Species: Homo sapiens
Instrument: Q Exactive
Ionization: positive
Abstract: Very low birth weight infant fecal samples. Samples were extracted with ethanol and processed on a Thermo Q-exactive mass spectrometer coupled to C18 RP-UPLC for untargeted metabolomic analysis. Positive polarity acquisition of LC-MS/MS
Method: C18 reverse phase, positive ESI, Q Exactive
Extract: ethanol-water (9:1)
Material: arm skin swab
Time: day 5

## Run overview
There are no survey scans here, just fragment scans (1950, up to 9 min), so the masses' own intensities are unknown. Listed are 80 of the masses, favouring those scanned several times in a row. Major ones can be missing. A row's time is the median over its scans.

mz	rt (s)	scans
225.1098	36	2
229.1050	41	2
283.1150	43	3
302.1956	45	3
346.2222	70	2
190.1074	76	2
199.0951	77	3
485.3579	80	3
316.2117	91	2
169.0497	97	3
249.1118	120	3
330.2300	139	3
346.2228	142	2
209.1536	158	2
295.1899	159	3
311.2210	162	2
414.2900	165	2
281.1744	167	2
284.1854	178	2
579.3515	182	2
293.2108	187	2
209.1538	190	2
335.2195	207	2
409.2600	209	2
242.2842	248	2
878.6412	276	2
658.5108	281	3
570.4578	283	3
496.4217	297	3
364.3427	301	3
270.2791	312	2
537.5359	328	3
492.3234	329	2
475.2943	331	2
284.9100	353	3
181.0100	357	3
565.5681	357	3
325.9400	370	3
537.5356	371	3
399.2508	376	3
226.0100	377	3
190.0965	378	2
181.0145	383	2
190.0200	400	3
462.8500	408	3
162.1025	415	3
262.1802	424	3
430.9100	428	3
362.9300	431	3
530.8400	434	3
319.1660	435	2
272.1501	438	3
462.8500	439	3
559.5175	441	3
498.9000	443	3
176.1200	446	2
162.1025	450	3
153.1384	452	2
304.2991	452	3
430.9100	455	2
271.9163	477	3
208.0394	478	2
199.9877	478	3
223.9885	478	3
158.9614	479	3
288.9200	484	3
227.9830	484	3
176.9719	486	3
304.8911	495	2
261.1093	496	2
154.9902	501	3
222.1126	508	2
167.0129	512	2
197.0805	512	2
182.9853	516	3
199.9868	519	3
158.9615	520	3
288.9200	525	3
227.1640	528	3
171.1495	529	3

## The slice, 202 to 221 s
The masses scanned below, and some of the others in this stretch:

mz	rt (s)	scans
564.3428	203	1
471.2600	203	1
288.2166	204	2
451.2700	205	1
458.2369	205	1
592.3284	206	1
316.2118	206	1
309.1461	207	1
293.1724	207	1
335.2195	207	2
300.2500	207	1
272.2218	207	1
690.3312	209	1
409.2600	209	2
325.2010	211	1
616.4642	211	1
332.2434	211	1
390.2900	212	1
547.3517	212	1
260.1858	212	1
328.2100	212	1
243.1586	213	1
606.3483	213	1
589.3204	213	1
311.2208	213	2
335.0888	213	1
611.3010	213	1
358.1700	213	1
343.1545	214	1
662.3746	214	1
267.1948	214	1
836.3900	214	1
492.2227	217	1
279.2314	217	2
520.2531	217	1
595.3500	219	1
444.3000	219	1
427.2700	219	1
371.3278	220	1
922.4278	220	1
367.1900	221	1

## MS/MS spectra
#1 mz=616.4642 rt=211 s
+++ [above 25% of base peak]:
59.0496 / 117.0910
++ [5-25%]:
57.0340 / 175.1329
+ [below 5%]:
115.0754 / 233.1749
Likely PPG (10), CC(O)COC(C)COC(C)COC(C)COC(C)COC(C)COC(C)COC(C)COC(C)COC(C)CO (C30H62O11, [M+NH4]+).
Candidates for C30H62O11 [M+NH4]+, with the chance of each: PPG (10), CC(O)COC(C)COC(C)COC(C)COC(C)COC(C)COC(C)COC(C)COC(C)COC(C)CO, p=0.81; CC(O)COC(C)COC(C)COC(C)COC(C)COCC(C)OCC(C)OCC(C)OCC(C)OCC(C)O, p=0.06; something else, p=0.13
Assigned peaks: 233.1749: C12H25O4+; 175.1329: C9H19O3+; 117.0910: C6H13O2+; 115.0754: C6H11O2+; 59.0496: C3H7O+; 57.0340: C3H5O+

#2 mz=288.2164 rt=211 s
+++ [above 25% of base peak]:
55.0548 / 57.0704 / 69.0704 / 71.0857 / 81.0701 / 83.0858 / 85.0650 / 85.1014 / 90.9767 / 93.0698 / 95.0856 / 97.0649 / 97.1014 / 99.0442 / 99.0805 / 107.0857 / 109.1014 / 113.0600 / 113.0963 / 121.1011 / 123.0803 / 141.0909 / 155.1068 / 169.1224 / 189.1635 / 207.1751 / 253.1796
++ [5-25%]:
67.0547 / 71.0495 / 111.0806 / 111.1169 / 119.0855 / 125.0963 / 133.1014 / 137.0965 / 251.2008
Likely formula C15H26O4 ([M+NH4]+, ion C15H30NO4+).
Assigned peaks: 253.1796: C15H25O3+; 207.1751: C14H23O+; 189.1635: C14H21+; 169.1224: C10H17O2+; 155.1068: C9H15O2+; 141.0909: C8H13O2+; 137.0965: C9H13O+; 133.1014: C10H13+; 125.0963: C8H13O+; 123.0803: C8H11O+; 121.1011: C9H13+; 119.0855: C9H11+; 113.0963: C7H13O+; 113.0600: C6H9O2+; 111.1169: C8H15+; 111.0806: C7H11O+; 109.1014: C8H13+; 107.0857: C8H11+; 99.0805: C6H11O+; 99.0442: C5H7O2+; 97.1014: C7H13+; 97.0649: C6H9O+; 95.0856: C7H11+; 93.0698: C7H9+; 85.1014: C6H13+; 85.0650: C5H9O+; 83.0858: C6H11+; 81.0701: C6H9+; 71.0857: C5H11+; 71.0495: C4H7O+; 69.0704: C5H9+; 67.0547: C5H7+; 57.0704: C4H9+; 55.0548: C4H7+

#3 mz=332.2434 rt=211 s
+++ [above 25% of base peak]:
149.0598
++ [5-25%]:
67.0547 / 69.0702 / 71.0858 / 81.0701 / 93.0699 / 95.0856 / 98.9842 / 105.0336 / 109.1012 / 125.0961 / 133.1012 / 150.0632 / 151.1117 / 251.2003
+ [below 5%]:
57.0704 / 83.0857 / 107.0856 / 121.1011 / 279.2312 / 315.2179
Likely formula C17H30O5 ([M+NH4]+, ion C17H34NO5+).
Assigned peaks: 315.2179: C17H31O5+; 251.2003: C16H27O2+; 151.1117: C10H15O+; 149.0598: C9H9O2+; 133.1012: C10H13+; 125.0961: C8H13O+; 121.1011: C9H13+; 109.1012: C8H13+; 107.0856: C8H11+; 105.0336: C7H5O+; 95.0856: C7H11+; 93.0699: C7H9+; 83.0857: C6H11+; 81.0701: C6H9+; 71.0858: C5H11+; 69.0702: C5H9+; 67.0547: C5H7+; 57.0704: C4H9+

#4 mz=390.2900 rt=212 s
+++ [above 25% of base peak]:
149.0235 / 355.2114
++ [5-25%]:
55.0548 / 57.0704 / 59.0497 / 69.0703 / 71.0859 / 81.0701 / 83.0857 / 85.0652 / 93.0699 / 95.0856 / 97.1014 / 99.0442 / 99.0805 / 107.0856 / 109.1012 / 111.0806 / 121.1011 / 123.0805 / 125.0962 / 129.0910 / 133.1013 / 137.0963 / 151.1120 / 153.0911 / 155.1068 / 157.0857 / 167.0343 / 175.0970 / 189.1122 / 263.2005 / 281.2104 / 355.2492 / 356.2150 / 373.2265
Fragments with one fitting formula: 133.1013 C10H13+, 121.1011 C9H13+, 109.1012 C8H13+, 107.0856 C8H11+, 97.1014 C7H13+, 95.0856 C7H11+, 93.0699 C7H9+, 85.0652 C5H9O+, 83.0857 C6H11+, 81.0701 C6H9+, 71.0859 C5H11+, 69.0703 C5H9+, 59.0497 C3H7O+, 57.0704 C4H9+, 55.0548 C4H7+. No formula scored well. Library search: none.

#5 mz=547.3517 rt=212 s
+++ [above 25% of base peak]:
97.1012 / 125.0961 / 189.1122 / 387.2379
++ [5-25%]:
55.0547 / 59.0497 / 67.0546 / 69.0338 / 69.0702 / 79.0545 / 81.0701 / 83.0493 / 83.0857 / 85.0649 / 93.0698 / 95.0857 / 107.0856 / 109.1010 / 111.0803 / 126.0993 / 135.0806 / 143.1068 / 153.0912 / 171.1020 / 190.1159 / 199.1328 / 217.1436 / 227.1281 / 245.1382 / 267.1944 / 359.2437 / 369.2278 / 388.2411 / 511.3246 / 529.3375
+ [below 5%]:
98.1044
Ion formula probably C28H51O10+. Another ion of the same compound would help confirm this.
Assigned peaks: 529.3375: C28H49O9+; 511.3246: C28H47O8+; 387.2379: C20H35O7+; 369.2278: C20H33O6+; 359.2437: C19H35O6+; 267.1944: C16H27O3+; 245.1382: C12H21O5+; 227.1281: C12H19O4+; 217.1436: C11H21O4+; 199.1328: C11H19O3+; 189.1122: C9H17O4+; 171.1020: C9H15O3+; 153.0912: C9H13O2+; 143.1068: C8H15O2+; 135.0806: C9H11O+; 125.0961: C8H13O+; 111.0803: C7H11O+; 109.1010: C8H13+; 107.0856: C8H11+; 97.1012: C7H13+; 95.0857: C7H11+; 93.0698: C7H9+; 85.0649: C5H9O+; 83.0857: C6H11+; 83.0493: C5H7O+; 81.0701: C6H9+; 79.0545: C6H7+; 69.0702: C5H9+; 69.0338: C4H5O+; 67.0546: C5H7+; 59.0497: C3H7O+; 55.0547: C4H7+

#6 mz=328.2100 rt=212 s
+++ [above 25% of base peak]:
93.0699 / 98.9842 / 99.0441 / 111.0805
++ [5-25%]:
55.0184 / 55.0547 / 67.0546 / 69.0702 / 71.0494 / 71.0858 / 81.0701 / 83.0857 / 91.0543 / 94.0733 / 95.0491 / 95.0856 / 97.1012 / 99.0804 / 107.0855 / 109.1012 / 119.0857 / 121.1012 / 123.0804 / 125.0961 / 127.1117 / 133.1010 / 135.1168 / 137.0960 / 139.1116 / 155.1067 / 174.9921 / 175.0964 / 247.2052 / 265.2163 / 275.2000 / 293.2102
Likely formula C17H26O5 ([M+NH4]+, ion C17H30NO5+).
Assigned peaks: 175.0964: C8H15O4+; 155.1067: C9H15O2+; 139.1116: C9H15O+; 137.0960: C9H13O+; 135.1168: C10H15+; 133.1010: C10H13+; 127.1117: C8H15O+; 125.0961: C8H13O+; 123.0804: C8H11O+; 121.1012: C9H13+; 119.0857: C9H11+; 111.0805: C7H11O+; 109.1012: C8H13+; 107.0855: C8H11+; 99.0804: C6H11O+; 99.0441: C5H7O2+; 97.1012: C7H13+; 95.0856: C7H11+; 95.0491: C6H7O+; 93.0699: C7H9+; 91.0543: C7H7+; 83.0857: C6H11+; 81.0701: C6H9+; 71.0858: C5H11+; 71.0494: C4H7O+; 69.0702: C5H9+; 67.0546: C5H7+; 55.0547: C4H7+; 55.0184: C3H3O+

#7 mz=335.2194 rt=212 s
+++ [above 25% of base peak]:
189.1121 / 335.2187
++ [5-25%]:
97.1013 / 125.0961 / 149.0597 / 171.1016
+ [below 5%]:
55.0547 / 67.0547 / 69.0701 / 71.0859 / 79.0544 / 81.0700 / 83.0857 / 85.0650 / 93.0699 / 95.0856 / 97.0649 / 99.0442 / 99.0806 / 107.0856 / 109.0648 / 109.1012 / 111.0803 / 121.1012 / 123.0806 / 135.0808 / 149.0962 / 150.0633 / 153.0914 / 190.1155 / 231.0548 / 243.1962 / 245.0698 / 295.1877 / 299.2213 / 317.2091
Likely formula C18H32O4 ([M+Na]+, ion C18H32NaO4+). A better scan would help confirm this.
Assigned peaks: 335.2187: C18H32NaO4+ (precursor); 317.2091: C18H30NaO3+; 295.1877: C15H28NaO4+; 243.1962: C14H27O3+; 189.1121: C9H17O4+; 171.1016: C9H15O3+; 153.0914: C9H13O2+; 149.0962: C10H13O+; 149.0597: C9H9O2+; 135.0808: C9H11O+; 125.0961: C8H13O+; 123.0806: C8H11O+; 121.1012: C9H13+; 111.0803: C7H11O+; 109.1012: C8H13+; 109.0648: C7H9O+; 107.0856: C8H11+; 99.0806: C6H11O+; 99.0442: C5H7O2+; 97.1013: C7H13+; 97.0649: C6H9O+; 95.0856: C7H11+; 93.0699: C7H9+; 85.0650: C5H9O+; 83.0857: C6H11+; 81.0700: C6H9+; 79.0544: C6H7+; 71.0859: C5H11+; 69.0701: C5H9+; 67.0547: C5H7+; 55.0547: C4H7+

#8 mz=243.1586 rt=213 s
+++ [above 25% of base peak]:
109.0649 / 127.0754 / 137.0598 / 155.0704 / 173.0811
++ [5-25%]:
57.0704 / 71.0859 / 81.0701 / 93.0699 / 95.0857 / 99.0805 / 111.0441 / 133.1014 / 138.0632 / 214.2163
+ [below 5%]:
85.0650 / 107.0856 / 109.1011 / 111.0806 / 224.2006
Likely formula C13H22O4 ([M+H]+, ion C13H23O4+).
Assigned peaks: 173.0811: C8H13O4+; 155.0704: C8H11O3+; 133.1014: C10H13+; 127.0754: C7H11O2+; 111.0806: C7H11O+; 111.0441: C6H7O2+; 109.1011: C8H13+; 109.0649: C7H9O+; 107.0856: C8H11+; 99.0805: C6H11O+; 95.0857: C7H11+; 93.0699: C7H9+; 85.0650: C5H9O+; 81.0701: C6H9+; 71.0859: C5H11+; 57.0704: C4H9+

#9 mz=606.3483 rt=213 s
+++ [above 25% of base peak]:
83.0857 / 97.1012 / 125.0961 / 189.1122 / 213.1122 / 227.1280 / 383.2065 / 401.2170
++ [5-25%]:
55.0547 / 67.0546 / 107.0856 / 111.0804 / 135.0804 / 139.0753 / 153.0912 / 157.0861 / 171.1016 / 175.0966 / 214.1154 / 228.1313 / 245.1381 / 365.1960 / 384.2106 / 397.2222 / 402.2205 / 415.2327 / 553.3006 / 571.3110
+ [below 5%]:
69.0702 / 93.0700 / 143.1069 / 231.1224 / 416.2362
Ion formula probably C29H52NO12+.
Assigned peaks: 571.3110: C29H47O11+; 553.3006: C29H45O10+; 415.2327: C21H35O8+; 401.2170: C20H33O8+; 397.2222: C21H33O7+; 383.2065: C20H31O7+; 245.1381: C12H21O5+; 231.1224: C11H19O5+; 227.1280: C12H19O4+; 213.1122: C11H17O4+; 189.1122: C9H17O4+; 175.0966: C8H15O4+; 171.1016: C9H15O3+; 157.0861: C8H13O3+; 153.0912: C9H13O2+; 143.1069: C8H15O2+; 139.0753: C8H11O2+; 135.0804: C9H11O+; 125.0961: C8H13O+; 111.0804: C7H11O+; 107.0856: C8H11+; 97.1012: C7H13+; 93.0700: C7H9+; 83.0857: C6H11+; 69.0702: C5H9+; 67.0546: C5H7+; 55.0547: C4H7+

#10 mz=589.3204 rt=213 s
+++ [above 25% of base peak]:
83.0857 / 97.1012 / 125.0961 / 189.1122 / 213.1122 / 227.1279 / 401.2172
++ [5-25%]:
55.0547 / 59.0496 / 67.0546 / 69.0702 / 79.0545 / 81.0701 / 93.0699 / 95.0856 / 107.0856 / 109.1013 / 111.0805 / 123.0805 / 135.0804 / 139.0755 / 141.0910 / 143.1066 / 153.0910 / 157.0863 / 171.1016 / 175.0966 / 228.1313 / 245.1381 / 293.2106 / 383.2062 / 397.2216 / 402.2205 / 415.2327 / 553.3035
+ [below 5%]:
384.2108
Ion formula probably C29H49O12+.
Assigned peaks: 553.3035: C29H45O10+; 415.2327: C21H35O8+; 401.2172: C20H33O8+; 397.2216: C21H33O7+; 383.2062: C20H31O7+; 293.2106: C18H29O3+; 245.1381: C12H21O5+; 227.1279: C12H19O4+; 213.1122: C11H17O4+; 189.1122: C9H17O4+; 175.0966: C8H15O4+; 171.1016: C9H15O3+; 157.0863: C8H13O3+; 153.0910: C9H13O2+; 143.1066: C8H15O2+; 141.0910: C8H13O2+; 139.0755: C8H11O2+; 135.0804: C9H11O+; 125.0961: C8H13O+; 123.0805: C8H11O+; 111.0805: C7H11O+; 109.1013: C8H13+; 107.0856: C8H11+; 97.1012: C7H13+; 95.0856: C7H11+; 93.0699: C7H9+; 83.0857: C6H11+; 81.0701: C6H9+; 79.0545: C6H7+; 69.0702: C5H9+; 67.0546: C5H7+; 59.0496: C3H7O+; 55.0547: C4H7+

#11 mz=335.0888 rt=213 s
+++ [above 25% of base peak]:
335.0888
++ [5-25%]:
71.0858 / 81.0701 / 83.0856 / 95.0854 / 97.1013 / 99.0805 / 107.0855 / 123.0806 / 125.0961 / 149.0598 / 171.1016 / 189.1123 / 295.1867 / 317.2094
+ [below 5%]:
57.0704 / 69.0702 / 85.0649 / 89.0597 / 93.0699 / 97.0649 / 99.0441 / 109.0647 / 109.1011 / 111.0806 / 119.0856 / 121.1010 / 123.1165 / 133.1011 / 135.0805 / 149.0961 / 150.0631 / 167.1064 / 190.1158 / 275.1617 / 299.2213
Composition C18H16NaO5+; not identified further. Another ion of the same compound would help confirm this.

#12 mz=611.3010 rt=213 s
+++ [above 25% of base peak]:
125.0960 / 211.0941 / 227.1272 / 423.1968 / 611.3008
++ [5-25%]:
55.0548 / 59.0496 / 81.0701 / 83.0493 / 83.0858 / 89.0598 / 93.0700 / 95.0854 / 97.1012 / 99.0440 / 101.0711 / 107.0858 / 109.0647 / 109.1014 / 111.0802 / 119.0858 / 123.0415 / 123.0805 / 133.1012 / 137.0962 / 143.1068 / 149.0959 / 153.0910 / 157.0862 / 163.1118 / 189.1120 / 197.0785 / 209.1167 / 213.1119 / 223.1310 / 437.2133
Ion formula probably C29H48NaO12+.
Assigned peaks: 611.3008: C29H48NaO12+ (precursor); 437.2133: C21H34NaO8+; 423.1968: C20H32NaO8+; 227.1272: C12H19O4+; 223.1310: C11H20NaO3+; 213.1119: C11H17O4+; 211.0941: C9H16NaO4+; 209.1167: C12H17O3+; 197.0785: C8H14NaO4+; 189.1120: C9H17O4+; 163.1118: C11H15O+; 157.0862: C8H13O3+; 153.0910: C9H13O2+; 149.0959: C10H13O+; 143.1068: C8H15O2+; 137.0962: C9H13O+; 133.1012: C10H13+; 125.0960: C8H13O+; 123.0805: C8H11O+; 123.0415: C5H8NaO2+; 119.0858: C9H11+; 111.0802: C7H11O+; 109.1014: C8H13+; 109.0647: C7H9O+; 107.0858: C8H11+; 99.0440: C5H7O2+; 97.1012: C7H13+; 95.0854: C7H11+; 93.0700: C7H9+; 89.0598: C4H9O2+; 83.0858: C6H11+; 83.0493: C5H7O+; 81.0701: C6H9+; 59.0496: C3H7O+; 55.0548: C4H7+

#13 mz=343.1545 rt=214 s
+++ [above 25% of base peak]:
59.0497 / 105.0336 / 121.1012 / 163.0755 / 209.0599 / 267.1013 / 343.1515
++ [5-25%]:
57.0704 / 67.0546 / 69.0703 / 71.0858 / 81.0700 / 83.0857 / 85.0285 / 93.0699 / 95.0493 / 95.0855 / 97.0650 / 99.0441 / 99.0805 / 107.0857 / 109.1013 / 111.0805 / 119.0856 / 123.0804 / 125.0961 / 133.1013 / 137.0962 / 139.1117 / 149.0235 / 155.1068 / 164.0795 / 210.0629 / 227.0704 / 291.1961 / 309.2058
Likely formula C20H22O5 ([M+H]+, ion C20H23O5+).
Candidates for C20H22O5 [M+H]+, with the chance of each: Di(propylene glycol) dibenzoate, CC(COCC(C)OC(=O)c1ccccc1)OC(=O)c1ccccc1, p=0.08; 2-(2-benzoyloxypropoxy)propyl benzoate, CC(COC(=O)c1ccccc1)OCC(C)OC(=O)c1ccccc1, p=0.04; 3-(2-benzoyloxypropoxy)propyl benzoate, CC(COCCCOC(=O)c1ccccc1)OC(=O)c1ccccc1, p=0.04; [4-benzoyloxy-2-(hydroxymethyl)pentyl] benzoate, CC(CC(CO)COC(=O)c1ccccc1)OC(=O)c1ccccc1, p=0.04; something else, p=0.80
Assigned peaks: 343.1515: C20H23O5+ (precursor); 267.1013: C17H15O3+; 227.0704: C14H11O3+; 209.0599: C14H9O2+; 163.0755: C10H11O2+; 155.1068: C9H15O2+; 149.0235: C8H5O3+; 139.1117: C9H15O+; 137.0962: C9H13O+; 133.1013: C10H13+; 125.0961: C8H13O+; 123.0804: C8H11O+; 121.1012: C9H13+; 119.0856: C9H11+; 111.0805: C7H11O+; 109.1013: C8H13+; 107.0857: C8H11+; 105.0336: C7H5O+; 99.0805: C6H11O+; 99.0441: C5H7O2+; 97.0650: C6H9O+; 95.0855: C7H11+; 95.0493: C6H7O+; 93.0699: C7H9+; 85.0285: C4H5O2+; 83.0857: C6H11+; 81.0700: C6H9+; 71.0858: C5H11+; 69.0703: C5H9+; 67.0546: C5H7+; 59.0497: C3H7O+; 57.0704: C4H9+

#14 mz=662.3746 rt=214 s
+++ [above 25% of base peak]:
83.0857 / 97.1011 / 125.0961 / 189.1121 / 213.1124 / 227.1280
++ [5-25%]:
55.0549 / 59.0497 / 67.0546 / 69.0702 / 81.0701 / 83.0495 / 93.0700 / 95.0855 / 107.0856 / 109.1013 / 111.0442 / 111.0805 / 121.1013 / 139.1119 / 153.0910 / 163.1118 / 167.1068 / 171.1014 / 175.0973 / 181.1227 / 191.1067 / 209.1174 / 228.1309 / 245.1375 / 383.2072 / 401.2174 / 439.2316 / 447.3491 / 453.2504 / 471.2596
Ion formula probably C32H56NO13+.
Assigned peaks: 471.2596: C24H39O9+; 453.2504: C24H37O8+; 447.3491: C28H47O4+; 439.2316: C23H35O8+; 401.2174: C20H33O8+; 383.2072: C20H31O7+; 245.1375: C12H21O5+; 227.1280: C12H19O4+; 213.1124: C11H17O4+; 209.1174: C12H17O3+; 191.1067: C12H15O2+; 189.1121: C9H17O4+; 181.1227: C11H17O2+; 175.0973: C8H15O4+; 171.1014: C9H15O3+; 167.1068: C10H15O2+; 163.1118: C11H15O+; 153.0910: C9H13O2+; 139.1119: C9H15O+; 125.0961: C8H13O+; 121.1013: C9H13+; 111.0805: C7H11O+; 111.0442: C6H7O2+; 109.1013: C8H13+; 107.0856: C8H11+; 97.1011: C7H13+; 95.0855: C7H11+; 93.0700: C7H9+; 83.0857: C6H11+; 83.0495: C5H7O+; 81.0701: C6H9+; 69.0702: C5H9+; 67.0546: C5H7+; 59.0497: C3H7O+; 55.0549: C4H7+

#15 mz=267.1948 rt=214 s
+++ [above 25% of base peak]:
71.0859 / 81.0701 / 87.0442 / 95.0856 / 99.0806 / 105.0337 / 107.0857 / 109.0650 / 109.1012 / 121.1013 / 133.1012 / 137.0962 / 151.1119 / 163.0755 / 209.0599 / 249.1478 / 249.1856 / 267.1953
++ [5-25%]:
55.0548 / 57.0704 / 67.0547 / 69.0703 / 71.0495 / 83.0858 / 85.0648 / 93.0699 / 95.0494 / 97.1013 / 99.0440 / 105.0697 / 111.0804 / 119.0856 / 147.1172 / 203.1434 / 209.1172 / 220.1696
Ion formula probably C16H27O3+.
Assigned peaks: 267.1953: C16H27O3+ (precursor); 249.1856: C16H25O2+; 209.1172: C12H17O3+; 203.1434: C14H19O+; 151.1119: C10H15O+; 147.1172: C11H15+; 137.0962: C9H13O+; 133.1012: C10H13+; 121.1013: C9H13+; 119.0856: C9H11+; 111.0804: C7H11O+; 109.1012: C8H13+; 109.0650: C7H9O+; 107.0857: C8H11+; 105.0697: C8H9+; 105.0337: C7H5O+; 99.0806: C6H11O+; 99.0440: C5H7O2+; 97.1013: C7H13+; 95.0856: C7H11+; 95.0494: C6H7O+; 93.0699: C7H9+; 87.0442: C4H7O2+; 85.0648: C5H9O+; 83.0858: C6H11+; 81.0701: C6H9+; 71.0859: C5H11+; 71.0495: C4H7O+; 69.0703: C5H9+; 67.0547: C5H7+; 57.0704: C4H9+; 55.0548: C4H7+

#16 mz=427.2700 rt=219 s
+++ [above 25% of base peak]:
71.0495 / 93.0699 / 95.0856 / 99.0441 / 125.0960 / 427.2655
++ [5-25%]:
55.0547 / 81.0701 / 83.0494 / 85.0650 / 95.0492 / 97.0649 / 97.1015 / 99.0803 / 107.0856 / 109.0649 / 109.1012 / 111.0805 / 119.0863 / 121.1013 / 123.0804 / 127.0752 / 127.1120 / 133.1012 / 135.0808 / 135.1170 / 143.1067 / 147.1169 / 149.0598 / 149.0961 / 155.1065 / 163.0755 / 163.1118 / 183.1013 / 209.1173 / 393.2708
Ion formula probably C23H39O7+. Another ion of the same compound would help confirm this.
Assigned peaks: 427.2655: C23H39O7+ (precursor); 209.1173: C12H17O3+; 183.1013: C10H15O3+; 163.1118: C11H15O+; 163.0755: C10H11O2+; 155.1065: C9H15O2+; 149.0961: C10H13O+; 149.0598: C9H9O2+; 147.1169: C11H15+; 143.1067: C8H15O2+; 135.1170: C10H15+; 135.0808: C9H11O+; 133.1012: C10H13+; 127.1120: C8H15O+; 127.0752: C7H11O2+; 125.0960: C8H13O+; 123.0804: C8H11O+; 121.1013: C9H13+; 119.0863: C9H11+; 111.0805: C7H11O+; 109.1012: C8H13+; 109.0649: C7H9O+; 107.0856: C8H11+; 99.0803: C6H11O+; 99.0441: C5H7O2+; 97.1015: C7H13+; 97.0649: C6H9O+; 95.0856: C7H11+; 95.0492: C6H7O+; 93.0699: C7H9+; 85.0650: C5H9O+; 83.0494: C5H7O+; 81.0701: C6H9+; 71.0495: C4H7O+; 55.0547: C4H7+

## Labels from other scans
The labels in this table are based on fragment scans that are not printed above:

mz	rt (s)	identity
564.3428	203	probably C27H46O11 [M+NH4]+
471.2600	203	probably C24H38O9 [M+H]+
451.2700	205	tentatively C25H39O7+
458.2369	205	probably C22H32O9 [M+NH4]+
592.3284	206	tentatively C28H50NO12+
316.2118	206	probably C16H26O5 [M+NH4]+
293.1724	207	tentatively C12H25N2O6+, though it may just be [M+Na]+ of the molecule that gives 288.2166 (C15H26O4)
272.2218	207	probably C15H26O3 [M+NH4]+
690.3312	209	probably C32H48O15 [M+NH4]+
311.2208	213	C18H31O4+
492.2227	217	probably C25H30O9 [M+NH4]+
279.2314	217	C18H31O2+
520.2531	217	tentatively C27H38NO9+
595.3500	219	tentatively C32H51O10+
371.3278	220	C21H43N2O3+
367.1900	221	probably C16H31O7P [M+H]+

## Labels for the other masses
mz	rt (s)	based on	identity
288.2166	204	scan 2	probably C15H26O4 [M+NH4]+
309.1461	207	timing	probably [M+K]+ of the molecule that gives 288.2166 (C15H26O4)
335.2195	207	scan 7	probably C18H32O4 [M+Na]+
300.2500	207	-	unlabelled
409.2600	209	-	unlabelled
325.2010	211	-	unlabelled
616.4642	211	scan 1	likely PPG (10), C30H62O11 [M+NH4]+, usually a lab contaminant
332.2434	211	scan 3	probably C17H30O5 [M+NH4]+
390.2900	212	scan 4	unlabelled
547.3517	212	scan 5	tentatively C28H51O10+
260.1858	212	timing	probably [M+NH4]+ of the molecule that gives 243.1586 (C13H22O4)
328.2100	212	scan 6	probably C17H26O5 [M+NH4]+
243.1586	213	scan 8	probably C13H22O4 [M+H]+
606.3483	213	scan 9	tentatively C29H52NO12+
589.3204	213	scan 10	tentatively C29H49O12+
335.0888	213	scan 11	probably C18H16NaO5+
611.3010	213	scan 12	tentatively C29H48NaO12+
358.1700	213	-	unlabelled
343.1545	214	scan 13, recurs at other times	probably C20H22O5 [M+H]+ (perhaps background, or a peak's tail)
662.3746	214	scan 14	tentatively C32H56NO13+
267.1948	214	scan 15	tentatively C16H27O3+
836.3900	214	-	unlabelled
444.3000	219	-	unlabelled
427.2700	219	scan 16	tentatively C23H39O7+
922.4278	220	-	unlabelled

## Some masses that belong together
- At 204 s, 2 masses probably come from one molecule, C15H26O4: 288.2166 [M+NH4]+ and 309.1461 [M+K]+.
- At 213 s, 2 masses probably come from one molecule, C13H22O4: 243.1586 [M+H]+ and 260.1858 [M+NH4]+.